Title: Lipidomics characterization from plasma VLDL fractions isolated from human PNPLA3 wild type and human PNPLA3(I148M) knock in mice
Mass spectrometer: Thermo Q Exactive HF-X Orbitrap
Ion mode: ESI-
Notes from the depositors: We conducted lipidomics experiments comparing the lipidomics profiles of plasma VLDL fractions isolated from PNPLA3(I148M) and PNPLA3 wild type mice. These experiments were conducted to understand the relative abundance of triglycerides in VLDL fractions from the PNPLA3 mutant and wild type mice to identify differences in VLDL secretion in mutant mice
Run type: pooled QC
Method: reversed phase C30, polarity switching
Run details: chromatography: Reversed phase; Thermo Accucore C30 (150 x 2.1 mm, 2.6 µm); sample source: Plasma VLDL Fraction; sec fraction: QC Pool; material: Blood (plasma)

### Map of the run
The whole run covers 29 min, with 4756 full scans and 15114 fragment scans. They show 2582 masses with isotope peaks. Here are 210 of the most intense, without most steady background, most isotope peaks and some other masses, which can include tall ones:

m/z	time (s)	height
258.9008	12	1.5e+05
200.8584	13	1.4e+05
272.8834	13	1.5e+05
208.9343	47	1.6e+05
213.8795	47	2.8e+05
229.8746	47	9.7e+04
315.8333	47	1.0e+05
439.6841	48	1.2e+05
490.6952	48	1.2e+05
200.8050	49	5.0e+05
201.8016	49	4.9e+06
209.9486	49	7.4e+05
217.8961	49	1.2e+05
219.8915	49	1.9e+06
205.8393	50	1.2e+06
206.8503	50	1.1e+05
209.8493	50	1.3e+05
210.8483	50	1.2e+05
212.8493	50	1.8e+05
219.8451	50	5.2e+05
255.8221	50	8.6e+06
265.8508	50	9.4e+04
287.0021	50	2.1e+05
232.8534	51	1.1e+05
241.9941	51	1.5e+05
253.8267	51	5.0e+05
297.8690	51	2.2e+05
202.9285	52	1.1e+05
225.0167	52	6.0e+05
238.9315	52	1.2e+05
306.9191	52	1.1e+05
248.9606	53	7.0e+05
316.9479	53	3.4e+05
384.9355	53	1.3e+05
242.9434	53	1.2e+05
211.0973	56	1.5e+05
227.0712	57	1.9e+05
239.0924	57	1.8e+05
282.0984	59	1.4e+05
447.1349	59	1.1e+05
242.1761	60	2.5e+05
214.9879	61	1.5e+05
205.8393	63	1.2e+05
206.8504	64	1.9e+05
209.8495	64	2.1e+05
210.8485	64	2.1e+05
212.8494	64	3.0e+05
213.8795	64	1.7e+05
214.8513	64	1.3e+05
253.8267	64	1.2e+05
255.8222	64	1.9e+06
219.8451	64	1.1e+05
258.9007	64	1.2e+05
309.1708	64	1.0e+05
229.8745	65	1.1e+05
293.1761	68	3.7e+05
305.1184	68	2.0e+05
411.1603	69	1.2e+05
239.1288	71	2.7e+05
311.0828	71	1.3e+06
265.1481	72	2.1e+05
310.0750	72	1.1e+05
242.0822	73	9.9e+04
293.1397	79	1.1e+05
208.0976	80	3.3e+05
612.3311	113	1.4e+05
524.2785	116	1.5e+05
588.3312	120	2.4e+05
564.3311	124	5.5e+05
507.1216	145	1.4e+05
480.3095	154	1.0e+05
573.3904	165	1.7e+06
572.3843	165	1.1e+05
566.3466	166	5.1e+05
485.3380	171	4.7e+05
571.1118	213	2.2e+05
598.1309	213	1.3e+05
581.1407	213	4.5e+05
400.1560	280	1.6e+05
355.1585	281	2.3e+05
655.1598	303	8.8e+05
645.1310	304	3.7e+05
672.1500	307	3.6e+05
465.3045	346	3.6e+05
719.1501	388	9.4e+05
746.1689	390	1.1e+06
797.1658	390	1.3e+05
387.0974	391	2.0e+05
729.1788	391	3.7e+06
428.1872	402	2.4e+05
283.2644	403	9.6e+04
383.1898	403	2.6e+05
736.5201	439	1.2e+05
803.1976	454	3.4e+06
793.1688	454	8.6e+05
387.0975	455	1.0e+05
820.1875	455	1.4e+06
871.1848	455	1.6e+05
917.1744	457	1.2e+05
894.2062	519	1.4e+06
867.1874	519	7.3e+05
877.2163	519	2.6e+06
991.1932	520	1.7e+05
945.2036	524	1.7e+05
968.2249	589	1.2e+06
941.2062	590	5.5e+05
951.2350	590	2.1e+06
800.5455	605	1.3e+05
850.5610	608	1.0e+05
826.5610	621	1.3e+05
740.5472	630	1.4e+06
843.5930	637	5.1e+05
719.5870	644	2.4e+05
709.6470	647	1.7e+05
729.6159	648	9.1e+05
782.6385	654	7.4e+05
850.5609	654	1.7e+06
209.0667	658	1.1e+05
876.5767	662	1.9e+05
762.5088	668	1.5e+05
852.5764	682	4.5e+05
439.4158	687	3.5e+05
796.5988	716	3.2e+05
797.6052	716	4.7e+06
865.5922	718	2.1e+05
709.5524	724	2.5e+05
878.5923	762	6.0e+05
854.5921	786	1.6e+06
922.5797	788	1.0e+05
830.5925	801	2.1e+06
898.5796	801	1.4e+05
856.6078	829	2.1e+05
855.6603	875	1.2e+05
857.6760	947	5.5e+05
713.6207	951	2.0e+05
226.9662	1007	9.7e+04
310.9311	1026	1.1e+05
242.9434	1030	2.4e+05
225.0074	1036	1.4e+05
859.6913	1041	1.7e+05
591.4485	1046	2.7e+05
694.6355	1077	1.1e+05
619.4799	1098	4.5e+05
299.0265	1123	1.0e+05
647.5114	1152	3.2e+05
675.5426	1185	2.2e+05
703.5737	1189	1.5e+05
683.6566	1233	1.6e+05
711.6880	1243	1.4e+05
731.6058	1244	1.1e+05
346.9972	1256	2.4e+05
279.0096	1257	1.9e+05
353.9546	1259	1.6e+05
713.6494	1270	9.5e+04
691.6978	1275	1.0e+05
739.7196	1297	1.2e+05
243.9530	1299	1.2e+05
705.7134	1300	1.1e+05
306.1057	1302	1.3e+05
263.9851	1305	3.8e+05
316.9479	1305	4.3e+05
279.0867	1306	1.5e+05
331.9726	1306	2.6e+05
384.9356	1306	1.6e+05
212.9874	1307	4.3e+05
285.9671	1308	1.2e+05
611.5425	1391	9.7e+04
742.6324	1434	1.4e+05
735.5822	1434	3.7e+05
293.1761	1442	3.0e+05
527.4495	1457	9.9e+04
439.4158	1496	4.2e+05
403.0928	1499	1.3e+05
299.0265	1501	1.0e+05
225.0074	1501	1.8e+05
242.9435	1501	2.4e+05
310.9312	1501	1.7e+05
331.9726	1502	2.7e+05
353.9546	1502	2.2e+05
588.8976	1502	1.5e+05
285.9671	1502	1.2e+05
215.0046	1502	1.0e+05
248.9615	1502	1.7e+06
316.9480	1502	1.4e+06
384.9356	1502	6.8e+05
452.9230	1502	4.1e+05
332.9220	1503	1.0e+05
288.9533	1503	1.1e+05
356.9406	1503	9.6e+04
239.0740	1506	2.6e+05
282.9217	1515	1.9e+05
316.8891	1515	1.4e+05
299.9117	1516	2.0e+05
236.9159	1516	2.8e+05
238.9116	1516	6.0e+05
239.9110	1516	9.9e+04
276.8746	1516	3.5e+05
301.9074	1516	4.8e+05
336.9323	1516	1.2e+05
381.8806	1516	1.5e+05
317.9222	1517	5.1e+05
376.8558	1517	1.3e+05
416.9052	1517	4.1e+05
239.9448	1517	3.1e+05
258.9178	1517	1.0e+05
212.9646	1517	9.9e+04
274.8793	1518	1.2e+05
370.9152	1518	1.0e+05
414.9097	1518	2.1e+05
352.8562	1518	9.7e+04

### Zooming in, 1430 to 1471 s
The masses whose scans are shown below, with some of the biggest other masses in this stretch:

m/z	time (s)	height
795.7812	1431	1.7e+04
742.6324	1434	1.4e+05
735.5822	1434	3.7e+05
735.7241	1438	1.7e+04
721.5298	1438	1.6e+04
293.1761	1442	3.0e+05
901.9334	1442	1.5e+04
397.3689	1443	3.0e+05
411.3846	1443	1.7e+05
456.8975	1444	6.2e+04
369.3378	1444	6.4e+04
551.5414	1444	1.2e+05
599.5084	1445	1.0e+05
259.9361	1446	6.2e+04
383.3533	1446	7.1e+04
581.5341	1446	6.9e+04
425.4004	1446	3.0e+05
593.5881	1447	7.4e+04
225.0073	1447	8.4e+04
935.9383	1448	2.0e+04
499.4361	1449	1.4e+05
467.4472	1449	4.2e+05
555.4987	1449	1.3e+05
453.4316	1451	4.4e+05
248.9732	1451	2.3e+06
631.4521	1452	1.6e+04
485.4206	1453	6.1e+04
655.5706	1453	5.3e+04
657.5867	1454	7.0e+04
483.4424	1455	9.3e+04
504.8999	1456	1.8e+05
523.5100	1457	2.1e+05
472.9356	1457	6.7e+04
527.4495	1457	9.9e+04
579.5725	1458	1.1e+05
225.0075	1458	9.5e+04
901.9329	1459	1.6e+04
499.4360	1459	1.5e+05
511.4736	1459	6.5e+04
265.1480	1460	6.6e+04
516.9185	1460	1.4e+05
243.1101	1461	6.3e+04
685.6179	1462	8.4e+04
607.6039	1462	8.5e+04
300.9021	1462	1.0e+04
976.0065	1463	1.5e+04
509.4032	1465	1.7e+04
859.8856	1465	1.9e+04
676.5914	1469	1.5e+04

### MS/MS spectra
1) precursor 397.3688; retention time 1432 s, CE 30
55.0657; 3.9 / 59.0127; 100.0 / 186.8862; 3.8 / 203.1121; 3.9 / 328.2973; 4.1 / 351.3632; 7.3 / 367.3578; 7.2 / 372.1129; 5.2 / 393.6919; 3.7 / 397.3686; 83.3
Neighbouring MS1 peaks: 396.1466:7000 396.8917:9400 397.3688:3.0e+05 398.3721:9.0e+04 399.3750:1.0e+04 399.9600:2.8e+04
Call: The ion is C25H49O3-.

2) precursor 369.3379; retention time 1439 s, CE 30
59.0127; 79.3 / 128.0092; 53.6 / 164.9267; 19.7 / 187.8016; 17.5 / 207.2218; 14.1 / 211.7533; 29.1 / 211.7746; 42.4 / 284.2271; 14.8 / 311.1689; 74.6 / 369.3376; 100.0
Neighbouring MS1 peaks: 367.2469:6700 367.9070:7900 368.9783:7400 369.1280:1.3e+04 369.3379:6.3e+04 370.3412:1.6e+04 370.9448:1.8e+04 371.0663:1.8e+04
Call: Best ion formula, uncertain: C23H45O3-. Much of the strong signal is not assigned to this ion.

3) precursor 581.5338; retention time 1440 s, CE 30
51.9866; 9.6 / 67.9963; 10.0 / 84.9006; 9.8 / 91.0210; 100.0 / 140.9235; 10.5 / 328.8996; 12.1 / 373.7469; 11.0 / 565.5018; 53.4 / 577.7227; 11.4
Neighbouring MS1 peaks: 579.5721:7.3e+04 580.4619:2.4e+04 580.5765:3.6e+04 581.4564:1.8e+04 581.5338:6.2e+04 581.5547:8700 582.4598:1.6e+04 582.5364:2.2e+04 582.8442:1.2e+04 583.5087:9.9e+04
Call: Reads as inorganic or metal-containing ion.

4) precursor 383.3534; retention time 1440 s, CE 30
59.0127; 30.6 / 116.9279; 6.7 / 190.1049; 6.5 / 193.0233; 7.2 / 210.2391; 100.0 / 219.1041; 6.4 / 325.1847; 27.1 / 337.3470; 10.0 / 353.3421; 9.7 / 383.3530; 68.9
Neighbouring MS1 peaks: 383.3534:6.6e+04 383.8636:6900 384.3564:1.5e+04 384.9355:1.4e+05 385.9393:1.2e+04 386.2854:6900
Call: The ion is C24H47O3-. A better scan would help confirm this. Much of the strong signal is not assigned to this ion.

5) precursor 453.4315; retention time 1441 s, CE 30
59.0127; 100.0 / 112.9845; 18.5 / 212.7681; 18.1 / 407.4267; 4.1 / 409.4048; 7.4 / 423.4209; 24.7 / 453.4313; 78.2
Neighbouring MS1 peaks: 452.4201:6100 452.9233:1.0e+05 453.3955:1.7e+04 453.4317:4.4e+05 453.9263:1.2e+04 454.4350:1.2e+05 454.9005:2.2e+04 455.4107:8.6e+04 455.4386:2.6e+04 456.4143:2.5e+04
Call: The ion is C29H57O3-.

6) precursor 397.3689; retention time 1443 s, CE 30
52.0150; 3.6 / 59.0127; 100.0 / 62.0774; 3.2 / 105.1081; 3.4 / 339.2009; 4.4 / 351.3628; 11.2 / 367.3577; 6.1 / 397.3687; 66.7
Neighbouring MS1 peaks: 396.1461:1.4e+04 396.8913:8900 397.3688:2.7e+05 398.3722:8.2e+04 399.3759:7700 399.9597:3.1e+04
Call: The ion is C25H49O3-.

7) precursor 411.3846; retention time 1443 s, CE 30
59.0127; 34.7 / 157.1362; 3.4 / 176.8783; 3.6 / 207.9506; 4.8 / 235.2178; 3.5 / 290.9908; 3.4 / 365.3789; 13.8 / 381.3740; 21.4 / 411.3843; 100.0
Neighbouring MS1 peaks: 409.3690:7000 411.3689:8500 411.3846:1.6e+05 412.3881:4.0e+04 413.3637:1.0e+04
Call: Losses from the precursor: CH2O to 381.3740, CH2O2 to 365.3789.

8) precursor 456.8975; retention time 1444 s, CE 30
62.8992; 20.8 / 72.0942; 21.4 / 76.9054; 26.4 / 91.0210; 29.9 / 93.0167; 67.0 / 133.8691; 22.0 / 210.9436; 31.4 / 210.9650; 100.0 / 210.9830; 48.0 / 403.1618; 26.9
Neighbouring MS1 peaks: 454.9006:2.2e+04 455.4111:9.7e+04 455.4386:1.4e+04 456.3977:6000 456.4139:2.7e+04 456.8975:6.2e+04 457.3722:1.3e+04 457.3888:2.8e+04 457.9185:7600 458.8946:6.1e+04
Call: Reads as inorganic or metal-containing ion. The spectrum may be mixed.

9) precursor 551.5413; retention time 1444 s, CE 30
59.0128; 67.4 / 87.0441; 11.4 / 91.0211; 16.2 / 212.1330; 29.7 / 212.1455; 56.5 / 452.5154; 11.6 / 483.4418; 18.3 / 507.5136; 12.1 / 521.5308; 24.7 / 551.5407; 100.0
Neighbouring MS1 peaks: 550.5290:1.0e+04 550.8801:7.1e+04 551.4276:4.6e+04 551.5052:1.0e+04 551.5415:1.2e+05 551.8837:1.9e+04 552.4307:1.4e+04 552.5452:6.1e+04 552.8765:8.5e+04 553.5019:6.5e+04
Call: The ion is C36H71O3-. A better scan would help confirm this.

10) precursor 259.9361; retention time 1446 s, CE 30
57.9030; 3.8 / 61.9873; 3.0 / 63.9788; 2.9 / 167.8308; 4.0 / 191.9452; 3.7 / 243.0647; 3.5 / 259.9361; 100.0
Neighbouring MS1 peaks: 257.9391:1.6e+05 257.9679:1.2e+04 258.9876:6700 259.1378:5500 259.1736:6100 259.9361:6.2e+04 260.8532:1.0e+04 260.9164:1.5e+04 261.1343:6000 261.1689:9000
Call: Reads as inorganic or metal-containing ion.

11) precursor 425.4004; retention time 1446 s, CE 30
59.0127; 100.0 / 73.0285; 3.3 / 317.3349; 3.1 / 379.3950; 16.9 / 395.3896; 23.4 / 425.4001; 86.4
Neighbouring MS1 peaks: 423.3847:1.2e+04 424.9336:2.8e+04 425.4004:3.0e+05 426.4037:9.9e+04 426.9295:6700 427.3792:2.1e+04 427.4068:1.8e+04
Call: The ion is C27H53O3-.

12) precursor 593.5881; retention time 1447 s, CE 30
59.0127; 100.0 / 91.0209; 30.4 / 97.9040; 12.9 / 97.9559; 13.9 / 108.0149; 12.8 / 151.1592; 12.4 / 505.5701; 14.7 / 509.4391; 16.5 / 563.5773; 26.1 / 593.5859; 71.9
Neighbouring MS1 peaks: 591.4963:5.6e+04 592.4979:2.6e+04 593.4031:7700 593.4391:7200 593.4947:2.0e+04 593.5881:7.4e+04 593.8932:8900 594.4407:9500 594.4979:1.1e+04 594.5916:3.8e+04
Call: Best ion formula, uncertain: C39H77O3-.

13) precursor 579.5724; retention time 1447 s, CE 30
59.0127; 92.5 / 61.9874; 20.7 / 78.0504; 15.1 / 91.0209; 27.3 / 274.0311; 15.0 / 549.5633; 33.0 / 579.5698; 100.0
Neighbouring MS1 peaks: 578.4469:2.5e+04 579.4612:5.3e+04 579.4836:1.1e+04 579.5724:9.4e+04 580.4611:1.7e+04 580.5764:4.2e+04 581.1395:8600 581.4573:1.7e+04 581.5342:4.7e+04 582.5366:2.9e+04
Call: Best ion formula, uncertain: C38H75O3-.

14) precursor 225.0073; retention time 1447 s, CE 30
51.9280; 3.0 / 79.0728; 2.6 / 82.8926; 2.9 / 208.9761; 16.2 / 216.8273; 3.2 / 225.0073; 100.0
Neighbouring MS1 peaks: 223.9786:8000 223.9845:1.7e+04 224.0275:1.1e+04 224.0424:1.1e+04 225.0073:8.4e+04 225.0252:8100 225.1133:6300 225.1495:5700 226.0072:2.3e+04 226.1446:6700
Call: Formula candidates: C9H6ClN2O3-, score 0.23.

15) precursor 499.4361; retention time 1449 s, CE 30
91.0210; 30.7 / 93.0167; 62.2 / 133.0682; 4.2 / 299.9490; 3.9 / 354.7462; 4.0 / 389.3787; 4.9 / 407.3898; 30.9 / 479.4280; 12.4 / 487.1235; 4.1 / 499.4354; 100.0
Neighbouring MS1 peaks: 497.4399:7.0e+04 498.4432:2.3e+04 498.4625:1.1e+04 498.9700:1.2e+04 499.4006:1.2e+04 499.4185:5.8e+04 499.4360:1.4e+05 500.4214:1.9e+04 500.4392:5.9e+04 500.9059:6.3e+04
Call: Best ion formula, uncertain: C30H59O5-. Another ion of the same compound would help confirm this.

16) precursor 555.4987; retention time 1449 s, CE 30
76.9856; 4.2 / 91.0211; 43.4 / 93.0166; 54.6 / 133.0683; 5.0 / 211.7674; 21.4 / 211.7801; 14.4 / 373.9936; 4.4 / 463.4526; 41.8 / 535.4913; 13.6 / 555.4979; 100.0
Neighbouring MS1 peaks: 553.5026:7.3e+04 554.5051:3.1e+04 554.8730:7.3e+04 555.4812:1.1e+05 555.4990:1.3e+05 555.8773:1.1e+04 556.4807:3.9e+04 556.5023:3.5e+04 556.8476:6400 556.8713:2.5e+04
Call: Best ion formula, uncertain: C34H67O5-. Another ion of the same compound would help confirm this. Much of the strong signal is not assigned to this ion.

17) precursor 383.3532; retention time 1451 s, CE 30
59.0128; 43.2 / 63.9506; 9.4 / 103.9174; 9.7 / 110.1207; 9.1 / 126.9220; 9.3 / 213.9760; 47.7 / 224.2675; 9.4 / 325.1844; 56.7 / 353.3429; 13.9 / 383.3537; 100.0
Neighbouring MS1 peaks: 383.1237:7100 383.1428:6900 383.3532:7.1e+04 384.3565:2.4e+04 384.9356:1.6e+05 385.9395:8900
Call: The ion is C24H47O3-. A better scan would help confirm this.

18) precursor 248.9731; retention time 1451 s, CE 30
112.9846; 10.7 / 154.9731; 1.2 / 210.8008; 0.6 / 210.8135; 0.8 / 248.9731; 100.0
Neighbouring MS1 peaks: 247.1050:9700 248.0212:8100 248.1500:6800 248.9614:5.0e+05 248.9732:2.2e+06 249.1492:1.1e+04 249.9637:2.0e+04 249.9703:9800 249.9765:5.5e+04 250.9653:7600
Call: Reads as inorganic or metal-containing ion.

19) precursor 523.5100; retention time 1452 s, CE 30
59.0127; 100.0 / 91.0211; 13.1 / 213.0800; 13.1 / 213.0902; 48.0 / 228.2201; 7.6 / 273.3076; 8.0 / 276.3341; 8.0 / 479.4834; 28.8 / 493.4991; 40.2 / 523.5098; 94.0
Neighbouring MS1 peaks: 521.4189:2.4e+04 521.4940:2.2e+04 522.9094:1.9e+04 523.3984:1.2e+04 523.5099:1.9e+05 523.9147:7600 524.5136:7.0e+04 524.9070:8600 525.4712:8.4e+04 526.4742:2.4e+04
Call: Best ion formula, uncertain: C34H67O3-.

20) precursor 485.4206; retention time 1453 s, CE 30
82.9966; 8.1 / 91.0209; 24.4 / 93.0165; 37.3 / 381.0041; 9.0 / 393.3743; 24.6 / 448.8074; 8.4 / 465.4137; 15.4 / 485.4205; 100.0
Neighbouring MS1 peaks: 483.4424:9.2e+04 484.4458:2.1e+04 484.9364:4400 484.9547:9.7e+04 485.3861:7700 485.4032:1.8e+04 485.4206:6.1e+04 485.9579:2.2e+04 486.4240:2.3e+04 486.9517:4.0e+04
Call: Best ion formula, uncertain: C29H57O5-. Another ion of the same compound would help confirm this. The spectrum may be mixed.

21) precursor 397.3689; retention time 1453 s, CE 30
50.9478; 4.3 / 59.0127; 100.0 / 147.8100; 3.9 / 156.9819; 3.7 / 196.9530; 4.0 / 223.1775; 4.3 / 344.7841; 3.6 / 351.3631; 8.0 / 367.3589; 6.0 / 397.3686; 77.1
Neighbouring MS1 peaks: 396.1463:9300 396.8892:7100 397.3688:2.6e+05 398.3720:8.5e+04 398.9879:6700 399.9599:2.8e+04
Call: The ion is C25H49O3-.

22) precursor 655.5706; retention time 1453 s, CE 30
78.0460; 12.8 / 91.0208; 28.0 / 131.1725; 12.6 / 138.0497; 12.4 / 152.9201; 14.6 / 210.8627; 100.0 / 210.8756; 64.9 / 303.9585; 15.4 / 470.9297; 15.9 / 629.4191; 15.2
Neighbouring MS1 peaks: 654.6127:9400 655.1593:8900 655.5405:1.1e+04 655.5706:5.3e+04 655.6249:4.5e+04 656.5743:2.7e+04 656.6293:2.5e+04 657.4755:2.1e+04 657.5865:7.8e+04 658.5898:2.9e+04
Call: Reads as inorganic or metal-containing ion. The spectrum may be mixed.

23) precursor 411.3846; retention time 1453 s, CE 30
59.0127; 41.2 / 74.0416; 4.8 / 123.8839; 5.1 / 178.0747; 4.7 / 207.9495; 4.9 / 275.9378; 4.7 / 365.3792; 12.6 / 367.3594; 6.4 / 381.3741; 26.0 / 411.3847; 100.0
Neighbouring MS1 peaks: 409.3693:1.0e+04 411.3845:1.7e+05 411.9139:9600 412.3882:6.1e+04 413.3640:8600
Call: Losses from the precursor: CH2O to 381.3741, CH2O2 to 365.3792.

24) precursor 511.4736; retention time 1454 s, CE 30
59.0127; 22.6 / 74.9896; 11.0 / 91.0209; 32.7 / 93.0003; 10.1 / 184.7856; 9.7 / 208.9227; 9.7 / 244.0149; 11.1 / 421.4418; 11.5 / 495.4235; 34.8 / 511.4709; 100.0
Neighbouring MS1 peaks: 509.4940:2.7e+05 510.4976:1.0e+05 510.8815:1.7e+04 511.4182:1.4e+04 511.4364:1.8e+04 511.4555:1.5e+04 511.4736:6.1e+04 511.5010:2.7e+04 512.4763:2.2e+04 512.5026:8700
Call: Best ion formula, uncertain: C32H63O4-. The spectrum may be mixed.

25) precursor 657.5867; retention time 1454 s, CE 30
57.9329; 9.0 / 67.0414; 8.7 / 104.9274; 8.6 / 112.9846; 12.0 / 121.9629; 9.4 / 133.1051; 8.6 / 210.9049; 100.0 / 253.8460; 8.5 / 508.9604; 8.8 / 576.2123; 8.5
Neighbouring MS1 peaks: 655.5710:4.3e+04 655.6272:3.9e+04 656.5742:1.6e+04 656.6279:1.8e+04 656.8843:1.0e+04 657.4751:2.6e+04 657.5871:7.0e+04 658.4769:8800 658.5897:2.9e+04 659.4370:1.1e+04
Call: Reads as inorganic or metal-containing ion.

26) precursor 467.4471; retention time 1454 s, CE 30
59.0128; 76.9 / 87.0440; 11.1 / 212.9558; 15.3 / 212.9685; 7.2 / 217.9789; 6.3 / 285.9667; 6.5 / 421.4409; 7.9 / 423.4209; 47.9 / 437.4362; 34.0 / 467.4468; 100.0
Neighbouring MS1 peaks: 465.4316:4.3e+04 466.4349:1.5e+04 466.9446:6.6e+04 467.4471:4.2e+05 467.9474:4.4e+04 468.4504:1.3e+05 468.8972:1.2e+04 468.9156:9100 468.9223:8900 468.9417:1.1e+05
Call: Best ion formula, uncertain: C30H59O3-. A better scan would help confirm this.
Fragment ions: 467.4468 precursor; 437.4362 C29H57O2-; 423.4209 C28H55O2-; 421.4409 C29H57O-; 87.0440 C4H7O2-; 59.0128 C2H3O2-

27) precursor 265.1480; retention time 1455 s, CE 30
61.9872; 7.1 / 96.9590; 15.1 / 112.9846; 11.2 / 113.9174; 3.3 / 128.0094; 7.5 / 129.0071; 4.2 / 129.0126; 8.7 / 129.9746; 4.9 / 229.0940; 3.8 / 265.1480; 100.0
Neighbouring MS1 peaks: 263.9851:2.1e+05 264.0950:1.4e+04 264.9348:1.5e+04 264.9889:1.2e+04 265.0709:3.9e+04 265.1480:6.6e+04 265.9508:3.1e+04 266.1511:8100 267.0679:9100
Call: The ion is C12H25O4S-. The spectrum may be mixed.

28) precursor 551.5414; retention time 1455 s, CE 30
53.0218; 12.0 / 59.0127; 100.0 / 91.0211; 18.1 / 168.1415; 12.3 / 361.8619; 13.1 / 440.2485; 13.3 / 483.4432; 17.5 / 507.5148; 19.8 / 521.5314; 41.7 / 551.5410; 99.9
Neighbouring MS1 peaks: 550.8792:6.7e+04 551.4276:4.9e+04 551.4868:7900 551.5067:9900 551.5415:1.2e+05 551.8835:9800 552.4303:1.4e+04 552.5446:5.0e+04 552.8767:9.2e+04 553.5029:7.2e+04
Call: The ion is C36H71O3-.

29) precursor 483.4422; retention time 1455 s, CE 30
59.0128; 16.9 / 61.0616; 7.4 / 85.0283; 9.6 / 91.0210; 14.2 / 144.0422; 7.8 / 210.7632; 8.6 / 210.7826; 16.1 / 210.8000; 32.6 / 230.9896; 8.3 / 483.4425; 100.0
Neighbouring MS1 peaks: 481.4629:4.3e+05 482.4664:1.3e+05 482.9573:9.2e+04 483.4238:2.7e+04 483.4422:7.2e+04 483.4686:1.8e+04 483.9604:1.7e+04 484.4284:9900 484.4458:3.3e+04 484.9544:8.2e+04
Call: Best ion formula, uncertain: C30H59O4-. The spectrum may be mixed.

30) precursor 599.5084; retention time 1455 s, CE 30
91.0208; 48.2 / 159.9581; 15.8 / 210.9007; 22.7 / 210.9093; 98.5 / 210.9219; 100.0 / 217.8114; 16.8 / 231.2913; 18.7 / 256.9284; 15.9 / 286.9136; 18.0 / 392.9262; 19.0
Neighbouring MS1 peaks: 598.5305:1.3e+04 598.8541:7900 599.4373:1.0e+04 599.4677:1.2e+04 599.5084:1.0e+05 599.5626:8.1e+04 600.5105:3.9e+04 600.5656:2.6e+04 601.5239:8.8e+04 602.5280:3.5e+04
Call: Reads as inorganic or metal-containing ion. The spectrum may be mixed.

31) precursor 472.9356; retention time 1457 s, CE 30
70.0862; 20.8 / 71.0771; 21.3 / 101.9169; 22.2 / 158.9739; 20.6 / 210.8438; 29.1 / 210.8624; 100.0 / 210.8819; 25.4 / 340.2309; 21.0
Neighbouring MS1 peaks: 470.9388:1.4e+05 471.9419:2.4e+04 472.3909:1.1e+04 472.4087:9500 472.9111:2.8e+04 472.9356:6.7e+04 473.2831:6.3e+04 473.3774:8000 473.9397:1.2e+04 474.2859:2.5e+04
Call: Reads as inorganic or metal-containing ion. The spectrum may be mixed.

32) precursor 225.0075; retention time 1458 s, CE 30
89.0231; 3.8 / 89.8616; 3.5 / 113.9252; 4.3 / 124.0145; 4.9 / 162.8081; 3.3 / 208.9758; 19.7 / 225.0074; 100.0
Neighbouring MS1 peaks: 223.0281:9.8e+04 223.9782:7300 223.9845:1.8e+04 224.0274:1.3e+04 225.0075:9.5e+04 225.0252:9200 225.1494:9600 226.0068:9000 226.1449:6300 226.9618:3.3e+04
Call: Formula candidates: C9H6ClN2O3-, score 0.13.

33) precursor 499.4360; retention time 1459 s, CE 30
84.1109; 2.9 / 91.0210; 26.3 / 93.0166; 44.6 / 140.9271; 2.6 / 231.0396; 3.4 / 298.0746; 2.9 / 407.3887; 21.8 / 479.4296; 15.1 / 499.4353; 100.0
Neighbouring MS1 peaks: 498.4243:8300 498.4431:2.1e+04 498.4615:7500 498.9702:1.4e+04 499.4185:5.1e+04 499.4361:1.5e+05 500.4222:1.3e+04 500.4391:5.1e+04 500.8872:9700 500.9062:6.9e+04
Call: Best ion formula, uncertain: C30H59O5-. Another ion of the same compound would help confirm this.

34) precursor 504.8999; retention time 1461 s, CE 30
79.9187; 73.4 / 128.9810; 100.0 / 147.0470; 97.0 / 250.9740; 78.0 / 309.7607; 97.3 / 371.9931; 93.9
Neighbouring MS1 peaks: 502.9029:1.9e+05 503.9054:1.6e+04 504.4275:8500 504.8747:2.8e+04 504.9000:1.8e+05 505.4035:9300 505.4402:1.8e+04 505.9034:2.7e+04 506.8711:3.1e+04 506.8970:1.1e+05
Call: Reads as inorganic or metal-containing ion.

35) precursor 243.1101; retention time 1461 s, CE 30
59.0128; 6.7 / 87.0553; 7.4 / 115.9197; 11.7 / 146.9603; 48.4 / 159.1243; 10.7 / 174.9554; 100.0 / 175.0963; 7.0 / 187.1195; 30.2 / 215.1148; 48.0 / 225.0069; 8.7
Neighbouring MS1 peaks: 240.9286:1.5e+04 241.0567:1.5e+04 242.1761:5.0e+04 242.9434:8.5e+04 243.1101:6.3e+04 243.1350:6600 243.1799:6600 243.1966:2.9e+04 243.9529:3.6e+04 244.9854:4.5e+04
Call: Best ion formula, uncertain: C9H15N4O4-. Another ion of the same compound would help confirm this. Much of the strong signal is not assigned to this ion. The spectrum may be mixed.

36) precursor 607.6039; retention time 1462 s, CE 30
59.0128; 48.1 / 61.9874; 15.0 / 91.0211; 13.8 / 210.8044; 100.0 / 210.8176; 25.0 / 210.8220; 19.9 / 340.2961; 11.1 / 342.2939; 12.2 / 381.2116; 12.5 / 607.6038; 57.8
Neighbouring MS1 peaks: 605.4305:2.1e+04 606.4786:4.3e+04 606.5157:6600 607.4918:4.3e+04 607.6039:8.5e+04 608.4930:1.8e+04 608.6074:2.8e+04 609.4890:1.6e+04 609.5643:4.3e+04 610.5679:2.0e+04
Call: Reads as inorganic or metal-containing ion.

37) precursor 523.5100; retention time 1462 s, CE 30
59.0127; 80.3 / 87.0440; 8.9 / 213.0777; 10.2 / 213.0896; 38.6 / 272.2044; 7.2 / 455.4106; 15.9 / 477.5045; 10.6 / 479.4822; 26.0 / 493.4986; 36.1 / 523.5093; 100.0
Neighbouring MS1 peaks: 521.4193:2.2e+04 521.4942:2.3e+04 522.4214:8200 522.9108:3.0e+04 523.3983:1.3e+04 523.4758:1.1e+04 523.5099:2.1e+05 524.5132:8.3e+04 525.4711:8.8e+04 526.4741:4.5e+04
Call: Best ion formula, uncertain: C34H67O3-.
Fragment ions: 523.5093 precursor; 493.4986 C33H65O2-; 479.4822 C32H63O2-; 477.5045 C33H65O-; 87.0440 C4H7O2-; 59.0127 C2H3O2-

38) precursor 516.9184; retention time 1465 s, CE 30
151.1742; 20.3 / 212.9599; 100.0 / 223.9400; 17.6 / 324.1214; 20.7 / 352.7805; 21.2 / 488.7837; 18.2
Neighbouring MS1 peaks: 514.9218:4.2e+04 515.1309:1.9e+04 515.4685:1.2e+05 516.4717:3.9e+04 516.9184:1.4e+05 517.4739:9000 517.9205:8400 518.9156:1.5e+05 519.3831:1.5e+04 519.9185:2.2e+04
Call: Reads as inorganic or metal-containing ion.

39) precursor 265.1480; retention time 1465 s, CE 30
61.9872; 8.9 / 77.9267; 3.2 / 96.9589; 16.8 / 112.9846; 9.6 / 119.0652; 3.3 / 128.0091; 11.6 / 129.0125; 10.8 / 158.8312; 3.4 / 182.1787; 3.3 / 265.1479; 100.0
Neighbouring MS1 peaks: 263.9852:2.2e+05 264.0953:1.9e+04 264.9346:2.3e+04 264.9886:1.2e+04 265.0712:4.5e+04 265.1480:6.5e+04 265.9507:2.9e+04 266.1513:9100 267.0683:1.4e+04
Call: The ion is C12H25O4S-. The spectrum may be mixed.

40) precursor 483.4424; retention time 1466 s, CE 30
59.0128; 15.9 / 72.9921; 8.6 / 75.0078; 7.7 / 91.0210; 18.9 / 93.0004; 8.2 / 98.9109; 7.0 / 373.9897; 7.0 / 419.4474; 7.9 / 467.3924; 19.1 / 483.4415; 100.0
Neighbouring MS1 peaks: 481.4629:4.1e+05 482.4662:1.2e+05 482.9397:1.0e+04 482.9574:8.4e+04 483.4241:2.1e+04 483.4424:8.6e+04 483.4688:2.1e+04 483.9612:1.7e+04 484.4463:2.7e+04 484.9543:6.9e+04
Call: Best ion formula, uncertain: C30H59O4-. The spectrum may be mixed.

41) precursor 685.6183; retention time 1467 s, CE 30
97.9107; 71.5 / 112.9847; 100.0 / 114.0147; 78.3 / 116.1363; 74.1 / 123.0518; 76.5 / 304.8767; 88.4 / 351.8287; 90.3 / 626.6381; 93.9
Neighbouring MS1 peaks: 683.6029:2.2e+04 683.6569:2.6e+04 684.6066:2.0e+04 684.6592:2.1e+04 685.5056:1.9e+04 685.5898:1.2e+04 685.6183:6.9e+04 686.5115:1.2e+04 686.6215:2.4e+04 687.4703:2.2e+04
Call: Reads as inorganic or metal-containing ion.

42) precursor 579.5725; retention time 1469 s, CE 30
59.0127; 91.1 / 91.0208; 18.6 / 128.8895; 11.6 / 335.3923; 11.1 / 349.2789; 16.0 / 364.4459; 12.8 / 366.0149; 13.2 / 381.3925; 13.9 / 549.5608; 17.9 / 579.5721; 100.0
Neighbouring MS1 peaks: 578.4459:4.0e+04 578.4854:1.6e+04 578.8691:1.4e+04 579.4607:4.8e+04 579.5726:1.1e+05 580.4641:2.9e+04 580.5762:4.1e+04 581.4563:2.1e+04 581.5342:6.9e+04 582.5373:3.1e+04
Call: Best ion formula, uncertain: C38H75O3-.

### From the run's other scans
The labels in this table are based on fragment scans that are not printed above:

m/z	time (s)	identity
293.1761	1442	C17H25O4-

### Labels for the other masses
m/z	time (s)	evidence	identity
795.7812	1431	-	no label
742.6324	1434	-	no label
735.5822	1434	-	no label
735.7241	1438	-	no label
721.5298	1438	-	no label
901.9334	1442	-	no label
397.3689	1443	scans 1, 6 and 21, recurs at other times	probably C25H49O3- (perhaps background, or a peak's tail)
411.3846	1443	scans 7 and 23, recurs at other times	no label (perhaps background, or a peak's tail)
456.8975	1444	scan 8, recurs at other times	probably an inorganic or metal-containing ion (perhaps background, or a peak's tail)
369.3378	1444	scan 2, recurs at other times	tentatively C23H45O3- (the spectrum may be mixed) (perhaps background, or a peak's tail)
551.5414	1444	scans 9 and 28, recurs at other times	probably C36H71O3- (perhaps background, or a peak's tail)
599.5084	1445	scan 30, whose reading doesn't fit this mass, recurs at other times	no label (perhaps background, or a peak's tail)
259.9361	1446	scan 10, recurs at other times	probably an inorganic or metal-containing ion (perhaps background, or a peak's tail)
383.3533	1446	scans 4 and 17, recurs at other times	probably C24H47O3- (the spectrum may be mixed) (perhaps background, or a peak's tail)
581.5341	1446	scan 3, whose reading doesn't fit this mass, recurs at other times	no label (perhaps background, or a peak's tail)
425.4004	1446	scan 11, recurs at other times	probably C27H53O3- (perhaps background, or a peak's tail)
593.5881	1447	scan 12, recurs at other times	tentatively C39H77O3- (perhaps background, or a peak's tail)
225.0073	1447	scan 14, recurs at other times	no label (perhaps background, or a peak's tail)
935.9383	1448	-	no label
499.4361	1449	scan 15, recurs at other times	tentatively C30H59O5- (perhaps background, or a peak's tail)
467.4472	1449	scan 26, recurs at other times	tentatively C30H59O3- (perhaps background, or a peak's tail)
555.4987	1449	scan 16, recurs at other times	tentatively C34H67O5- (the spectrum may be mixed) (perhaps background, or a peak's tail)
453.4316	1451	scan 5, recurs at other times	probably C29H57O3- (perhaps background, or a peak's tail)
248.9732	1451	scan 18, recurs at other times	probably an inorganic or metal-containing ion (perhaps background, or a peak's tail)
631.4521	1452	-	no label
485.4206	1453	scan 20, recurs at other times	tentatively C29H57O5- (the spectrum may be mixed) (perhaps background, or a peak's tail)
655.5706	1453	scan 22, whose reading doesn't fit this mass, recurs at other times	no label (perhaps background, or a peak's tail)
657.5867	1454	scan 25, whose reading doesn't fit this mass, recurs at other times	no label (perhaps background, or a peak's tail)
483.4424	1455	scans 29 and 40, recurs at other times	tentatively C30H59O4- (the spectrum may be mixed) (perhaps background, or a peak's tail)
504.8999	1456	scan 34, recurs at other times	probably an inorganic or metal-containing ion (perhaps background, or a peak's tail)
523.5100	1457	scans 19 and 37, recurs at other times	tentatively C34H67O3- (perhaps background, or a peak's tail)
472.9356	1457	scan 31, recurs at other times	probably an inorganic or metal-containing ion (perhaps background, or a peak's tail)
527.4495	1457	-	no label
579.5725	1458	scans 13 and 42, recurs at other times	tentatively C38H75O3- (perhaps background, or a peak's tail)
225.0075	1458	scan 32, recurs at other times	no label (perhaps background, or a peak's tail)
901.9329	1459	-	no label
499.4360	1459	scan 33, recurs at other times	tentatively C30H59O5- (perhaps background, or a peak's tail)
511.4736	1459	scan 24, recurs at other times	tentatively C32H63O4- (the spectrum may be mixed) (perhaps background, or a peak's tail)
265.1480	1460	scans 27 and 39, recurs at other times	probably C12H25O4S- (the spectrum may be mixed) (perhaps background, or a peak's tail)
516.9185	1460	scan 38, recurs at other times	probably an inorganic or metal-containing ion (perhaps background, or a peak's tail)
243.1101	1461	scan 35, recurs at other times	tentatively C9H15N4O4- (the spectrum may be mixed) (perhaps background, or a peak's tail)
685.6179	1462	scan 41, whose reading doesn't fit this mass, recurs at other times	no label (perhaps background, or a peak's tail)
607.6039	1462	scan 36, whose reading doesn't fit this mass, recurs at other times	no label (perhaps background, or a peak's tail)
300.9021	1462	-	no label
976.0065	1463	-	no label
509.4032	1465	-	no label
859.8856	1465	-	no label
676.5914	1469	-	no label